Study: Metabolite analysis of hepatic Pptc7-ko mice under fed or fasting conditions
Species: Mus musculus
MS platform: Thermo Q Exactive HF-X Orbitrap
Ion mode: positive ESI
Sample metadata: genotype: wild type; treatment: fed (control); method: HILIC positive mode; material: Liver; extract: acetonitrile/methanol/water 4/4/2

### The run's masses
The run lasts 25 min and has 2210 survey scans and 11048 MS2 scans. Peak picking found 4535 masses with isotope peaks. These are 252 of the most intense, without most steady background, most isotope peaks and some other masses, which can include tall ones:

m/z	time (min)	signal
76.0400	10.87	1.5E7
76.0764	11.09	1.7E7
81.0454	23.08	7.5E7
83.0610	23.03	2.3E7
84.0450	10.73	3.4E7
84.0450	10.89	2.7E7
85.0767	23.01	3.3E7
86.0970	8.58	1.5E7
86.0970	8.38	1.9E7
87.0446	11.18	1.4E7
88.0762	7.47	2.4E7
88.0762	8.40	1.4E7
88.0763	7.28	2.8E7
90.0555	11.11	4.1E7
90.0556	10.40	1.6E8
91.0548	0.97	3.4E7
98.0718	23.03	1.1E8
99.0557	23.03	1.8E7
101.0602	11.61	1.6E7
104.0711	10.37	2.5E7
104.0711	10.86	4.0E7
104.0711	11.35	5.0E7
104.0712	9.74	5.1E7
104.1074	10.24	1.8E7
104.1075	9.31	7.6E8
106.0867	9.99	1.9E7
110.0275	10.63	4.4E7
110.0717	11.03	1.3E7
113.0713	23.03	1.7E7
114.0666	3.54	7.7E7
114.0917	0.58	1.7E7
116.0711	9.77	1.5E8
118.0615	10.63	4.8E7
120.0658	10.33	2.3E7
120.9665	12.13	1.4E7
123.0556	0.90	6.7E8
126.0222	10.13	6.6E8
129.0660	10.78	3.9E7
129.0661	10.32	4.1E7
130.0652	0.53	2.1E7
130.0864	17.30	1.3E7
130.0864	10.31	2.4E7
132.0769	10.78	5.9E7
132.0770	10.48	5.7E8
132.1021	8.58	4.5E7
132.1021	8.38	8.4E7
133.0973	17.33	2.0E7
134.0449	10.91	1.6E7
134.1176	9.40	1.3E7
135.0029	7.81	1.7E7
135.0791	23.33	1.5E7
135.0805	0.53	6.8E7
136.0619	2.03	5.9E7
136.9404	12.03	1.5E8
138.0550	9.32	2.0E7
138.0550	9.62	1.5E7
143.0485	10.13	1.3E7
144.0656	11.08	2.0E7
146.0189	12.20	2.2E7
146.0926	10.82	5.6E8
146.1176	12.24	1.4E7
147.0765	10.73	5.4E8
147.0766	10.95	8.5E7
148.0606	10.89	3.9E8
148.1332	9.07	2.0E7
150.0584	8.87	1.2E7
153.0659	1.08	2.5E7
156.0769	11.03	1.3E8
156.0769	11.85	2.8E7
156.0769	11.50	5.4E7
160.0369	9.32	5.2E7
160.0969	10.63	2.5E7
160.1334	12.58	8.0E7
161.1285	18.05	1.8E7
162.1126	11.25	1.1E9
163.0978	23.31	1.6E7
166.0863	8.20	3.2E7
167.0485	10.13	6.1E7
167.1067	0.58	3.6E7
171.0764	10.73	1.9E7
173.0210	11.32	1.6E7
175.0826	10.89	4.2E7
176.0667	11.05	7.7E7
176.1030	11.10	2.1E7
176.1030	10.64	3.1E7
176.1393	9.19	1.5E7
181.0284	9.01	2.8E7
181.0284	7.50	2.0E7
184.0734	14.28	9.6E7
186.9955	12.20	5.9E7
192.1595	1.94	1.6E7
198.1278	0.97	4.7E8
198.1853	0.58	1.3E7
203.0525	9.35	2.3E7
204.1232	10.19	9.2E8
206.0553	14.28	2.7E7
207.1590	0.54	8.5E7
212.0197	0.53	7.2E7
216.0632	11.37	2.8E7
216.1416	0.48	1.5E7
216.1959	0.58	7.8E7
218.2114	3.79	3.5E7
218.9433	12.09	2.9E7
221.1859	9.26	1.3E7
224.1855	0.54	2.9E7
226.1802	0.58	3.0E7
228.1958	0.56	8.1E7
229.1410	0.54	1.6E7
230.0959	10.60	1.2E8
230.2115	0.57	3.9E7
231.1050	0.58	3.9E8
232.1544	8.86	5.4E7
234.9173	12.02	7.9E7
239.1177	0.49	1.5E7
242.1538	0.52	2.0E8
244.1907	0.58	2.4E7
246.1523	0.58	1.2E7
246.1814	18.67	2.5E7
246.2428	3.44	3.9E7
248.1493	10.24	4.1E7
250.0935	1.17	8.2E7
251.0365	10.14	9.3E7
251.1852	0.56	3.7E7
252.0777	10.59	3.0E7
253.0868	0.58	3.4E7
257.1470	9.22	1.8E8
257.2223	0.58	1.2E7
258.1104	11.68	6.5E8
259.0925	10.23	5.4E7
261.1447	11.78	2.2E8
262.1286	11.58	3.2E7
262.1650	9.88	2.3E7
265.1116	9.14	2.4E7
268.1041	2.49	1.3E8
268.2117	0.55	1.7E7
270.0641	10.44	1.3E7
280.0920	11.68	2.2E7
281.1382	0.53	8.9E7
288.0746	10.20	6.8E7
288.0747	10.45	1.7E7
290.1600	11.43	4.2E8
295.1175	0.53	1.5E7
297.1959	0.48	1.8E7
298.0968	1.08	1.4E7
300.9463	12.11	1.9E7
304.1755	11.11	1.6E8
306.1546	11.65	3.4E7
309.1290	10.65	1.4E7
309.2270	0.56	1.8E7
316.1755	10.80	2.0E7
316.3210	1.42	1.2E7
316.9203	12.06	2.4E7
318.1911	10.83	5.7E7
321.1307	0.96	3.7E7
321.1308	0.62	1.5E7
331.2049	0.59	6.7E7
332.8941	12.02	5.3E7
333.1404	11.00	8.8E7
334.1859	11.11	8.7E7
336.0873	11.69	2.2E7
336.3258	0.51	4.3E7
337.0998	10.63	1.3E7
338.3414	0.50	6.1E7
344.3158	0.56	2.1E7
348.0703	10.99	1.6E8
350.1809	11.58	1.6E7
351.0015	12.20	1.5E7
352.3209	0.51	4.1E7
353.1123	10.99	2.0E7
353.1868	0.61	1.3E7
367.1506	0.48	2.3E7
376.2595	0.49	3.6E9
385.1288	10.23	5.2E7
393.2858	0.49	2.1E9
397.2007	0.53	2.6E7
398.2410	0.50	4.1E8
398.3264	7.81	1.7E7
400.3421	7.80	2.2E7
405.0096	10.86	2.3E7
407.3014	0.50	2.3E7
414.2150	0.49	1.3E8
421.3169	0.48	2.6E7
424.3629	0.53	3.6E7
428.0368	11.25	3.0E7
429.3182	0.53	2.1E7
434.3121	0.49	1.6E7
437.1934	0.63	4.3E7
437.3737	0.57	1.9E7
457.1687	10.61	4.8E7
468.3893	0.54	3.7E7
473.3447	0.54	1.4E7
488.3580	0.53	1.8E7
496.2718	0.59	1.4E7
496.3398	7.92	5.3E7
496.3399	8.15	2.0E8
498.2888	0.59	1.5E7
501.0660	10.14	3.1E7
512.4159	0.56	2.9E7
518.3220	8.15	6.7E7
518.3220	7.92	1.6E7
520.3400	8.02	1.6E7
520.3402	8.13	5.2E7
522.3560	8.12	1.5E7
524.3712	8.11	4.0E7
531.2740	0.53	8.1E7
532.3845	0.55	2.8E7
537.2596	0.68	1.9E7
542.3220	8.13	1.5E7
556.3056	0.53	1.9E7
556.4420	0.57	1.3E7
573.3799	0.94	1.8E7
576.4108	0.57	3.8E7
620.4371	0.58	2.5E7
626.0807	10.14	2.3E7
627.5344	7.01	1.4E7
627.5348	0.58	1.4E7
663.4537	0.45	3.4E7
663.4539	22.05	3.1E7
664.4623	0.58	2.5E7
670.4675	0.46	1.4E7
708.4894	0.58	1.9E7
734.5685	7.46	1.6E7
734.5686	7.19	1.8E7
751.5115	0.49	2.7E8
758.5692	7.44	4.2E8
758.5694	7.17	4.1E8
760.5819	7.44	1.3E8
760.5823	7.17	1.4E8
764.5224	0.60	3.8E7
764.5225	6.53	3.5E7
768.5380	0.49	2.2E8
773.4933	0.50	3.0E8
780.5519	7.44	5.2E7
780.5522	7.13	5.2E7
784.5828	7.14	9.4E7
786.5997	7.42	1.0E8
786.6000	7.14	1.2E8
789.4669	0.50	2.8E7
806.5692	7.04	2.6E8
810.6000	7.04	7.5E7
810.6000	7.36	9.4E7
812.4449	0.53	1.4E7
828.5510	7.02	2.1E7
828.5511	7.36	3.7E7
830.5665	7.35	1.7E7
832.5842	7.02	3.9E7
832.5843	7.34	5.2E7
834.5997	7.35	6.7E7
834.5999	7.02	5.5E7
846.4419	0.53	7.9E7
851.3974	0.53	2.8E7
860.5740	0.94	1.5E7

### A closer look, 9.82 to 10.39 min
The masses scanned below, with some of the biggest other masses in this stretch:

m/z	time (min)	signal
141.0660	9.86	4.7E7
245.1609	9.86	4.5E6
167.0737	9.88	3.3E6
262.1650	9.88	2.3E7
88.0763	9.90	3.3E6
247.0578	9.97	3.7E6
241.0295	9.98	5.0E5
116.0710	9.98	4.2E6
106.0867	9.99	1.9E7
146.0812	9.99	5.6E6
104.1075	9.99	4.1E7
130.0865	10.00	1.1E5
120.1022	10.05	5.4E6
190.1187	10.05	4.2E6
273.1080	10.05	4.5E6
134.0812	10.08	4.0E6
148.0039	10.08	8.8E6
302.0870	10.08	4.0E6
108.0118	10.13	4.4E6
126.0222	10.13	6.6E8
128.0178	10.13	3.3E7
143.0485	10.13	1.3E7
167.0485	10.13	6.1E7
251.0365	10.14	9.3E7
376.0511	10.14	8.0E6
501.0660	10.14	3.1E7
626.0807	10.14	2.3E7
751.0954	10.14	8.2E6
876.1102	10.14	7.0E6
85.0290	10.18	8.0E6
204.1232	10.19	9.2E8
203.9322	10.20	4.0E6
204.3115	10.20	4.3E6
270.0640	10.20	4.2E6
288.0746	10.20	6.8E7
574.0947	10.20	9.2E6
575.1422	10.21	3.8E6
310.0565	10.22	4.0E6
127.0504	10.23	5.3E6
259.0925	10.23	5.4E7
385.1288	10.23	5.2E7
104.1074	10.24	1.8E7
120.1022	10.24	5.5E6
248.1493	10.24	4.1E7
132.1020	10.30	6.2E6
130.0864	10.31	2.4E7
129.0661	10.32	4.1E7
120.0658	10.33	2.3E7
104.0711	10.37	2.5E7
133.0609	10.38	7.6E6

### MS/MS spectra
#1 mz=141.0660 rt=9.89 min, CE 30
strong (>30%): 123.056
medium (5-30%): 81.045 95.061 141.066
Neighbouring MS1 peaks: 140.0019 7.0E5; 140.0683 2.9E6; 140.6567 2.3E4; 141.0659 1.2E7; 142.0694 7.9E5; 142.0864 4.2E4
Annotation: Tentatively imidazole propionate, O=C(O)CCc1c[nH]cn1 (C6H8N2O2, [M+H]+). Confidence 0.53. Likely class: Azoles.
Peak assignments: 141.066 precursor; 123.056 C6H7N2O+ (loss of H2O); 95.061 C5H7N2+ (loss of CH2O2); 81.045 C4H5N2+ (loss of C2H4O2)
Structure candidates for C6H8N2O2 [M+H]+, most likely first: imidazole propionate, O=C(O)CCc1c[nH]cn1 (53%); 2-(1,2-dihydropyrazin-2-yl)acetic acid, O=C(O)CC1C=NC=CN1 (5%); something else (42%)

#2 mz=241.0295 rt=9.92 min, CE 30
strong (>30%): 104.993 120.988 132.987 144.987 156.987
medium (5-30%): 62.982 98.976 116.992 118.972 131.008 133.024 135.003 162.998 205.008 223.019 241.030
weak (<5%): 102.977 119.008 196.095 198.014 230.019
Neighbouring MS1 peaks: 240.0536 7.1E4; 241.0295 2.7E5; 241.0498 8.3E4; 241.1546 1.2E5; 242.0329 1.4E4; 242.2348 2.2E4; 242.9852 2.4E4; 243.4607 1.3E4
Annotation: Tentative formulas, best first: C7H14O5PS+ 0.26. Losses from the precursor: H2O to 223.019, 2 H2O to 205.008.

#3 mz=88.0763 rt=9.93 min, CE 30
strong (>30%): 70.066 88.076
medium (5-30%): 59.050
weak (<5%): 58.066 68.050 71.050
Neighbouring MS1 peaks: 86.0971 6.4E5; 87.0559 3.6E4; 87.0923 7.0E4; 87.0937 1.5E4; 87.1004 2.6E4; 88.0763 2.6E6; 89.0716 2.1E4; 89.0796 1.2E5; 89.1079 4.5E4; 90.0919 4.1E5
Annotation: Likely formula C4H9NO ([M+H]+, ion C4H10NO+). Confidence 0.85.
Peak assignments: 88.076 precursor; 70.066 C4H8N+ (loss of H2O); 59.050 C3H7O+ (loss of CH3N)
Structure candidates for C4H9NO [M+H]+, most likely first: 3-aminobut-3-en-2-ol, C=C(N)C(C)O (12%); 1-aminobut-3-en-1-ol, C=CCC(N)O (4%); 2-methylazetidin-2-ol, CC1(O)CCN1 (4%); something else (80%)

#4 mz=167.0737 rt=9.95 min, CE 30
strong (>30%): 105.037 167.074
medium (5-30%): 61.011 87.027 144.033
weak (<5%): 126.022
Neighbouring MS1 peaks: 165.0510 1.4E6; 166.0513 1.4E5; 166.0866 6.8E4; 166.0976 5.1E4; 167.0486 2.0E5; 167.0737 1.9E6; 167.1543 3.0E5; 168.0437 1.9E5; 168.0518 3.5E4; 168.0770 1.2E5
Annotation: Likely 2-[2-(2-hydroxyethylsulfanyl)ethoxy]ethanol, OCCOCCSCCO (C6H14O3S, [M+H]+). Confidence 0.71.
Peak assignments: 167.074 precursor; 105.037 C4H9OS+ from *CCSCCO; 87.027 C4H7S+; 61.011 C2H5S+ (loss of C4H10O3)
Structure candidates for C6H14O3S [M+H]+, most likely first: 2-[2-(2-hydroxyethylsulfanyl)ethoxy]ethanol, OCCOCCSCCO (71%); something else (29%)

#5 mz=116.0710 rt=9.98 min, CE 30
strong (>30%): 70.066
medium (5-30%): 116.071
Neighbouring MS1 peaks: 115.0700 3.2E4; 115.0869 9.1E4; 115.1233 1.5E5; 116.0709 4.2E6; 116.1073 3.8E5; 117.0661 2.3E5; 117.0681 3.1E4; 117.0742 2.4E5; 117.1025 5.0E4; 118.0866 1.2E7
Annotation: C5H9NO2, seen as [M+H]+; assigned to Proline, O=C(O)C1CCCN1. Confidence 0.90. Likely class: Carboxylic acids and derivatives. A better scan would help confirm this.
Peak assignments: 116.071 precursor; 70.066 C4H8N+ pyrrolinium (proline/pyrrolidine immonium)
Structure candidates for C5H9NO2 [M+H]+, most likely first: Proline, O=C(O)C1CCCN1 (90%); something else (10%)

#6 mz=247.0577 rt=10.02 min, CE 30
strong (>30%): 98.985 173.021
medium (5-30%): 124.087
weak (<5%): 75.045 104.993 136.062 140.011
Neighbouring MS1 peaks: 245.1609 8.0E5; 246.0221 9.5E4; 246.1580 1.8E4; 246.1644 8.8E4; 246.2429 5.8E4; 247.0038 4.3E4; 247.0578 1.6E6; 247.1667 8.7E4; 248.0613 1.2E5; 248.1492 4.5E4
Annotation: Likely glycero-3-phospho-(1'-glycerol), O=P(O)(OCC(O)CO)OCC(O)CO (C6H15O8P, [M+H]+). Confidence 0.72.
Peak assignments: 173.021 C3H10O6P+ (loss of C3H6O2); 98.985 H4O4P+ (loss of C6H12O4)
Structure candidates for C6H15O8P [M+H]+, most likely first: glycero-3-phospho-(1'-glycerol), O=P(O)(OCC(O)CO)OCC(O)CO (72%); O=P(O)(OCC(O)CO)OC(CO)CO (4%); something else (24%)

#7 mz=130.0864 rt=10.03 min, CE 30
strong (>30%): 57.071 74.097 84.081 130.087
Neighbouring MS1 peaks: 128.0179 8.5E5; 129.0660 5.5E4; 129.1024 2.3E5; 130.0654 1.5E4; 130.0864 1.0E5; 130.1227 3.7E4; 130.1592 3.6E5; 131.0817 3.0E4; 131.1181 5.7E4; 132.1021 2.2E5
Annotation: Likely formula C6H11NO2 ([M+H]+, ion C6H12NO2+). Confidence 0.81. Likely class: Carboxylic acids and derivatives. The spectrum may be mixed.
Peak assignments: 130.087 precursor; 84.081 C5H10N+ (loss of CH2O2); 74.097 C4H12N+ (loss of C2O2); 57.071 C4H9+ (loss of C2H3NO2)
Structure candidates for C6H11NO2 [M+H]+, most likely first: Pipecolic acid, O=C(O)C1CCCCN1 (18%); something else (82%)

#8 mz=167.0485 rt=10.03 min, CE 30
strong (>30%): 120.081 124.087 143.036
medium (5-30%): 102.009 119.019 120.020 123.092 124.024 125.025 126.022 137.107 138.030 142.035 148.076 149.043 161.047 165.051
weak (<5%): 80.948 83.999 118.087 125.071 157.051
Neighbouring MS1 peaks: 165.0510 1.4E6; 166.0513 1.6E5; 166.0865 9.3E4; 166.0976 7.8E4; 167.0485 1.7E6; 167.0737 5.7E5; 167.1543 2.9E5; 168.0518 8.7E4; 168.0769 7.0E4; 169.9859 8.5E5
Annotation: Composition C4H11N2O3S+; not identified further. Another ion of the same compound would help confirm this. Some main peaks are unassigned, so the spectrum may be mixed.

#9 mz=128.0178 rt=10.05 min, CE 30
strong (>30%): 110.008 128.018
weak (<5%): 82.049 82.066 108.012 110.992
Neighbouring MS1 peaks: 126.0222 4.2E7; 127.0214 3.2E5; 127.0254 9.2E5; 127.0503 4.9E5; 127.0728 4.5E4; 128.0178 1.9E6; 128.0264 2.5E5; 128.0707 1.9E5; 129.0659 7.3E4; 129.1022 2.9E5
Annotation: Best ion formula, uncertain: C2H7FNO2S+. Confidence 0.58.
Peak assignments: 128.018 precursor; 110.008 C2H5FNOS+ (loss of H2O); 108.012 C2H6NO2S+ (loss of HF)
Structure candidates for C2H6FNO2S [M+H]+, most likely first: 2-aminoethanesulfonyl fluoride, NCCS(=O)(=O)F (33%); something else (67%)

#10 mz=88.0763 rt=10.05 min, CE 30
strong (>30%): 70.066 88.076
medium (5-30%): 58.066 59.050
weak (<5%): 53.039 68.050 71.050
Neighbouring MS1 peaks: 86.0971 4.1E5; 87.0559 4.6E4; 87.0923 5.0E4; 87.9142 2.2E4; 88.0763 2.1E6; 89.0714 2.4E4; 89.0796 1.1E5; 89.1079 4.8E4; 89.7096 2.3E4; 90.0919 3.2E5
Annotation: Likely formula C4H9NO ([M+H]+, ion C4H10NO+). Confidence 0.79.
Peak assignments: 88.076 precursor; 70.066 C4H8N+ (loss of H2O); 59.050 C3H7O+ (loss of CH3N); 58.066 C3H8N+ (loss of CH2O)
Structure candidates for C4H9NO [M+H]+, most likely first: 2-methylazetidin-2-ol, CC1(O)CCN1 (4%); 3-aminobut-3-en-2-ol, C=C(N)C(C)O (4%); 1-imino-2-methylpropan-2-ol, CC(C)(O)C=N (3%); something else (89%)

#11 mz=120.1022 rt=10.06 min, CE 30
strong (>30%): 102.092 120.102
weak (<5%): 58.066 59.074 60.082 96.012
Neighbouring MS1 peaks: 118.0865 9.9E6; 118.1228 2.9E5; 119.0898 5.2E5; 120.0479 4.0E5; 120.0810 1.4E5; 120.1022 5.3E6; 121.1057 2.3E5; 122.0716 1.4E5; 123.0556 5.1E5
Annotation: Composition C5H14NO2+; not identified further. Confidence 1.00. Likely class: Organonitrogen compounds.
Peak assignments: 120.102 precursor; 102.092 C5H12NO+ (loss of H2O)
Structure candidates for C5H13NO2 [M+H]+, most likely first: 1-hydroxy-2-(trimethylazaniumyl)ethanolate, C[N+](C)(C)CC([O-])O (47%); something else (53%)

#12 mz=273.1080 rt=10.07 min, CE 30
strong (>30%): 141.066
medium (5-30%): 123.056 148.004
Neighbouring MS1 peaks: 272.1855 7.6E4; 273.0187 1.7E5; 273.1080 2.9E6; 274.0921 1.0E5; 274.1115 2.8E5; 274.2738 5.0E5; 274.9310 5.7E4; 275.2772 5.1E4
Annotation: Composition C11H17N2O6+; not identified further. Confidence 0.98.
Peak assignments: 141.066 C6H9N2O2+ (loss of C5H8O4); 123.056 C6H7N2O+ (loss of C5H10O5)

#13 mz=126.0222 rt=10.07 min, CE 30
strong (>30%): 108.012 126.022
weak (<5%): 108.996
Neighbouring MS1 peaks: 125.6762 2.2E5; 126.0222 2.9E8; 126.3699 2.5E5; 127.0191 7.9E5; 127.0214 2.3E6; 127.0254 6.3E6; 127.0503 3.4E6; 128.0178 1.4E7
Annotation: Composition C2H8NO3S+; not identified further. Possibly formed in the source. Confidence 0.97.
Peak assignments: 126.022 precursor; 108.996 C2H5O3S+ (loss of NH3); 108.012 C2H6NO2S+ (loss of H2O)

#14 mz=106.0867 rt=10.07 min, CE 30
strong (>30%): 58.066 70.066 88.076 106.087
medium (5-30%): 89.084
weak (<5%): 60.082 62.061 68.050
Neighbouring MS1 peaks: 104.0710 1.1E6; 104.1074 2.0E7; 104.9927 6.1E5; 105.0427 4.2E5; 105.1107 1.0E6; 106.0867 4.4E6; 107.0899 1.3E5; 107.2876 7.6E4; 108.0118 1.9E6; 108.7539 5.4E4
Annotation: Likely formula C4H11NO2 ([M+H]+, ion C4H12NO2+). Confidence 0.99.
Peak assignments: 106.087 precursor; 88.076 C4H10NO+ (loss of H2O); 70.066 C4H8N+ (loss of 2 H2O); 58.066 C3H8N+ (loss of CH4O2)
Structure candidates for C4H11NO2 [M+H]+, most likely first: Diethanolamine, OCCNCCO (39%); something else (61%)

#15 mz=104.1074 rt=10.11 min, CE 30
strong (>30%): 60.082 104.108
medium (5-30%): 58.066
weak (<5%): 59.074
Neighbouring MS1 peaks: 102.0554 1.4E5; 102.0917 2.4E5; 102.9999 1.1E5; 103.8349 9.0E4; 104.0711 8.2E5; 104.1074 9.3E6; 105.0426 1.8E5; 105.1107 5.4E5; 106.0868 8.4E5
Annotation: C5H14NO, seen as [M]+; assigned to Choline, C[N+](C)(C)CCO. Confidence 0.93. Likely class: Organonitrogen compounds.
Peak assignments: 104.108 precursor; 60.082 C3H10N+ protonated trimethylamine; 58.066 C3H8N+ dimethyliminium
Structure candidates for C5H14NO [M]+, most likely first: Choline, C[N+](C)(C)CCO (93%); something else (7%)

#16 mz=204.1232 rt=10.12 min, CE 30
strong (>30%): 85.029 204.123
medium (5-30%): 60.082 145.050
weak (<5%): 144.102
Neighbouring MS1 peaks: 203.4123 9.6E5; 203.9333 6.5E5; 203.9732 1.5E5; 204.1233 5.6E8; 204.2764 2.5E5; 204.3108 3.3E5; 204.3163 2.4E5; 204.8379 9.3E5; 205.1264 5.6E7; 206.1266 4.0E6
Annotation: Composition C9H18NO4+; not identified further. Confidence 1.00. Likely class: Carboxylic acids and derivatives.
Peak assignments: 204.123 precursor; 145.050 C6H9O4+ (loss of C3H9N); 144.102 C7H14NO2+ (loss of C2H4O2); 85.029 C4H5O2+ (loss of C5H13NO2); 60.082 C3H10N+ (loss of C6H8O4)

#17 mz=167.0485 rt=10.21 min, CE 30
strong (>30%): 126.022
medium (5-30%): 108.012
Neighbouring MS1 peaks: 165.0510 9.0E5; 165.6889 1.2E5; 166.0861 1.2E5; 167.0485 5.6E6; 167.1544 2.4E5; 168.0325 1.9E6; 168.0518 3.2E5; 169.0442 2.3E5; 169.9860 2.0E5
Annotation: Composition C4H11N2O3S+; not identified further. Confidence 0.95.
Peak assignments: 126.022 C2H8NO3S+ (loss of C2H3N); 108.012 C2H6NO2S+ (loss of C2H5NO)

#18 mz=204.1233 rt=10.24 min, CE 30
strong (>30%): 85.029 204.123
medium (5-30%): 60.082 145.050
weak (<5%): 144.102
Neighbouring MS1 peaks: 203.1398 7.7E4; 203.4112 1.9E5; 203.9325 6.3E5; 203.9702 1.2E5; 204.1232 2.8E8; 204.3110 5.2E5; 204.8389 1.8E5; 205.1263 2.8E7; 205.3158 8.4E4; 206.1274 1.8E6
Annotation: Composition C9H18NO4+; not identified further. Confidence 1.00. Likely class: Carboxylic acids and derivatives.
Peak assignments: 204.123 precursor; 145.050 C6H9O4+ (loss of C3H9N); 144.102 C7H14NO2+ (loss of C2H4O2); 85.029 C4H5O2+ (loss of C5H13NO2); 60.082 C3H10N+ (loss of C6H8O4)

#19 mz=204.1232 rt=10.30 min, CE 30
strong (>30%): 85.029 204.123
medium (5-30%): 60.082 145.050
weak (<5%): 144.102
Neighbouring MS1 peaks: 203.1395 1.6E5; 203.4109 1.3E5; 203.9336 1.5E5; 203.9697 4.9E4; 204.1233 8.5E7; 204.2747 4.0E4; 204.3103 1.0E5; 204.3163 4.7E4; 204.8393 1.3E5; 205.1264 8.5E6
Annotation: Composition C9H18NO4+; not identified further. Confidence 1.00. Likely class: Carboxylic acids and derivatives.
Peak assignments: 204.123 precursor; 145.050 C6H9O4+ (loss of C3H9N); 144.102 C7H14NO2+ (loss of C2H4O2); 85.029 C4H5O2+ (loss of C5H13NO2); 60.082 C3H10N+ (loss of C6H8O4)

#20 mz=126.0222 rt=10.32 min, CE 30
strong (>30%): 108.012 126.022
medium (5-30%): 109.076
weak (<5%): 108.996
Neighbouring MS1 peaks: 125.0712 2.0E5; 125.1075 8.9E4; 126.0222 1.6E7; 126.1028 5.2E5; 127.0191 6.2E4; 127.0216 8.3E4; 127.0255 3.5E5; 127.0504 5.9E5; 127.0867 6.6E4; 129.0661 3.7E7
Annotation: C2H7NO3S, seen as [M+H]+; assigned to Taurine, NCCS(=O)(=O)O. Confidence 0.94. Likely class: Organic sulfonic acids and derivatives.
Peak assignments: 126.022 precursor; 108.996 C2H5O3S+ (loss of NH3); 108.012 C2H6NO2S+ (loss of H2O)
Structure candidates for C2H7NO3S [M+H]+, most likely first: Taurine, NCCS(=O)(=O)O (94%); something else (6%)

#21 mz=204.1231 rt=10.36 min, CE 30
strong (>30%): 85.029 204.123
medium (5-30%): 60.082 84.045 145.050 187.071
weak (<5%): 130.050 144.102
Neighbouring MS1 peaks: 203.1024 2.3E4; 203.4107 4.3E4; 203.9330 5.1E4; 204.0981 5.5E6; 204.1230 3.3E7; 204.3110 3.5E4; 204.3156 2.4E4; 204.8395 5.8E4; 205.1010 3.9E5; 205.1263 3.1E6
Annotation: Composition C9H18NO4+; not identified further. Confidence 1.00. Likely class: Carboxylic acids and derivatives.
Peak assignments: 204.123 precursor; 145.050 C6H9O4+ (loss of C3H9N); 144.102 C7H14NO2+ (loss of C2H4O2); 130.050 C5H8NO3+ (loss of C4H10O); 85.029 C4H5O2+ (loss of C5H13NO2); 84.045 C4H6NO+ (loss of C5H12O3); 60.082 C3H10N+ (loss of C6H8O4)

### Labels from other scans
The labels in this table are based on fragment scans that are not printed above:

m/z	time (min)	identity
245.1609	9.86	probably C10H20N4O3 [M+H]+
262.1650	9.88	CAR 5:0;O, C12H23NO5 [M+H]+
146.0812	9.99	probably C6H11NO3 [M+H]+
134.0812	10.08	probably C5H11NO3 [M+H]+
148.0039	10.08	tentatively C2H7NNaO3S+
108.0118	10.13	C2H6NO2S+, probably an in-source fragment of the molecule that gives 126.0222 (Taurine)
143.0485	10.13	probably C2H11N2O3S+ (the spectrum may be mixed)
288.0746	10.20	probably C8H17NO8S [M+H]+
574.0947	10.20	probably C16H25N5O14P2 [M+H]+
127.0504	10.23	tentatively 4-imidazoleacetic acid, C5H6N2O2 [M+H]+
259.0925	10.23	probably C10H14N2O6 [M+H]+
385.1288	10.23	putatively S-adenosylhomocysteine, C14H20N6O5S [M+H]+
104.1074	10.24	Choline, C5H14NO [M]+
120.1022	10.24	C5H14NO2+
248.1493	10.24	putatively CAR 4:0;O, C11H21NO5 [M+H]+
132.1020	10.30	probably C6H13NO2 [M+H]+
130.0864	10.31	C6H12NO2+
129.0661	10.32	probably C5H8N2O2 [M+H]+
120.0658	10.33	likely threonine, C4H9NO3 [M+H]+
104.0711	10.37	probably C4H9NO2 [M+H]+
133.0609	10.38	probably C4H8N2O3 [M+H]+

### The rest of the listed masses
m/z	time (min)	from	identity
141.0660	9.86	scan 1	tentatively imidazole propionate, C6H8N2O2 [M+H]+
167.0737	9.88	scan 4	likely 2-[2-(2-hydroxyethylsulfanyl)ethoxy]ethanol, C6H14O3S [M+H]+, usually a lab contaminant
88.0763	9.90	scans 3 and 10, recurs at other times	probably C4H9NO [M+H]+ (perhaps background, or a peak's tail)
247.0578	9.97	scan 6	likely glycero-3-phospho-(1'-glycerol), C6H15O8P [M+H]+
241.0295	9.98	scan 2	no label
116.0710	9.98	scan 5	likely Proline, C5H9NO2 [M+H]+
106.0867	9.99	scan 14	probably C4H11NO2 [M+H]+
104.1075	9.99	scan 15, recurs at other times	Choline, C5H14NO [M]+ (perhaps background, or a peak's tail)
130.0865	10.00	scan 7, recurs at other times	probably C6H11NO2 [M+H]+ (the spectrum may be mixed) (perhaps background, or a peak's tail)
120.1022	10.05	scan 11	C5H14NO2+
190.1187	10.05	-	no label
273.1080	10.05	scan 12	C11H17N2O6+
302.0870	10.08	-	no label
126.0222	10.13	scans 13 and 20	Taurine, C2H7NO3S [M+H]+
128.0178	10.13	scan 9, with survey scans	probably an isotope peak of 126.0222, and not the ion that its scan alone suggests
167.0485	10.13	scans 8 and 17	probably C4H11N2O3S+ (the spectrum may be mixed)
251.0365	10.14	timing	probably [2M+H]+ of the molecule that gives 126.0222 (Taurine)
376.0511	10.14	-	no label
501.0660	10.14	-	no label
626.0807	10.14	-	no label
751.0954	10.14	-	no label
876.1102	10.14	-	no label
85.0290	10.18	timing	probably an in-source fragment of the molecule that gives 204.1232 (C9H18NO4+)
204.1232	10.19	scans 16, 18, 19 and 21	C9H18NO4+
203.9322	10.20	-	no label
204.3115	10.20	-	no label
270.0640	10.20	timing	probably [M+H-H2O]+ of the molecule that gives 288.0746 (C8H17NO8S)
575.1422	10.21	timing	probably [2M+H]+ of the molecule that gives 288.0746 (C8H17NO8S)
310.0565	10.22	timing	probably [M+Na]+ of the molecule that gives 288.0746 (C8H17NO8S)

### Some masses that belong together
- At 10.13 min, 3 masses probably come from one molecule, Taurine (C2H7NO3S): 126.0222 [M+H]+, 251.0365 [2M+H]+ and 108.0118 fragment.
- At 10.20 min, 4 masses probably come from one molecule, C8H17NO8S: 288.0746 [M+H]+, 310.0565 [M+Na]+, 270.0640 [M+H-H2O]+ and 575.1422 [2M+H]+.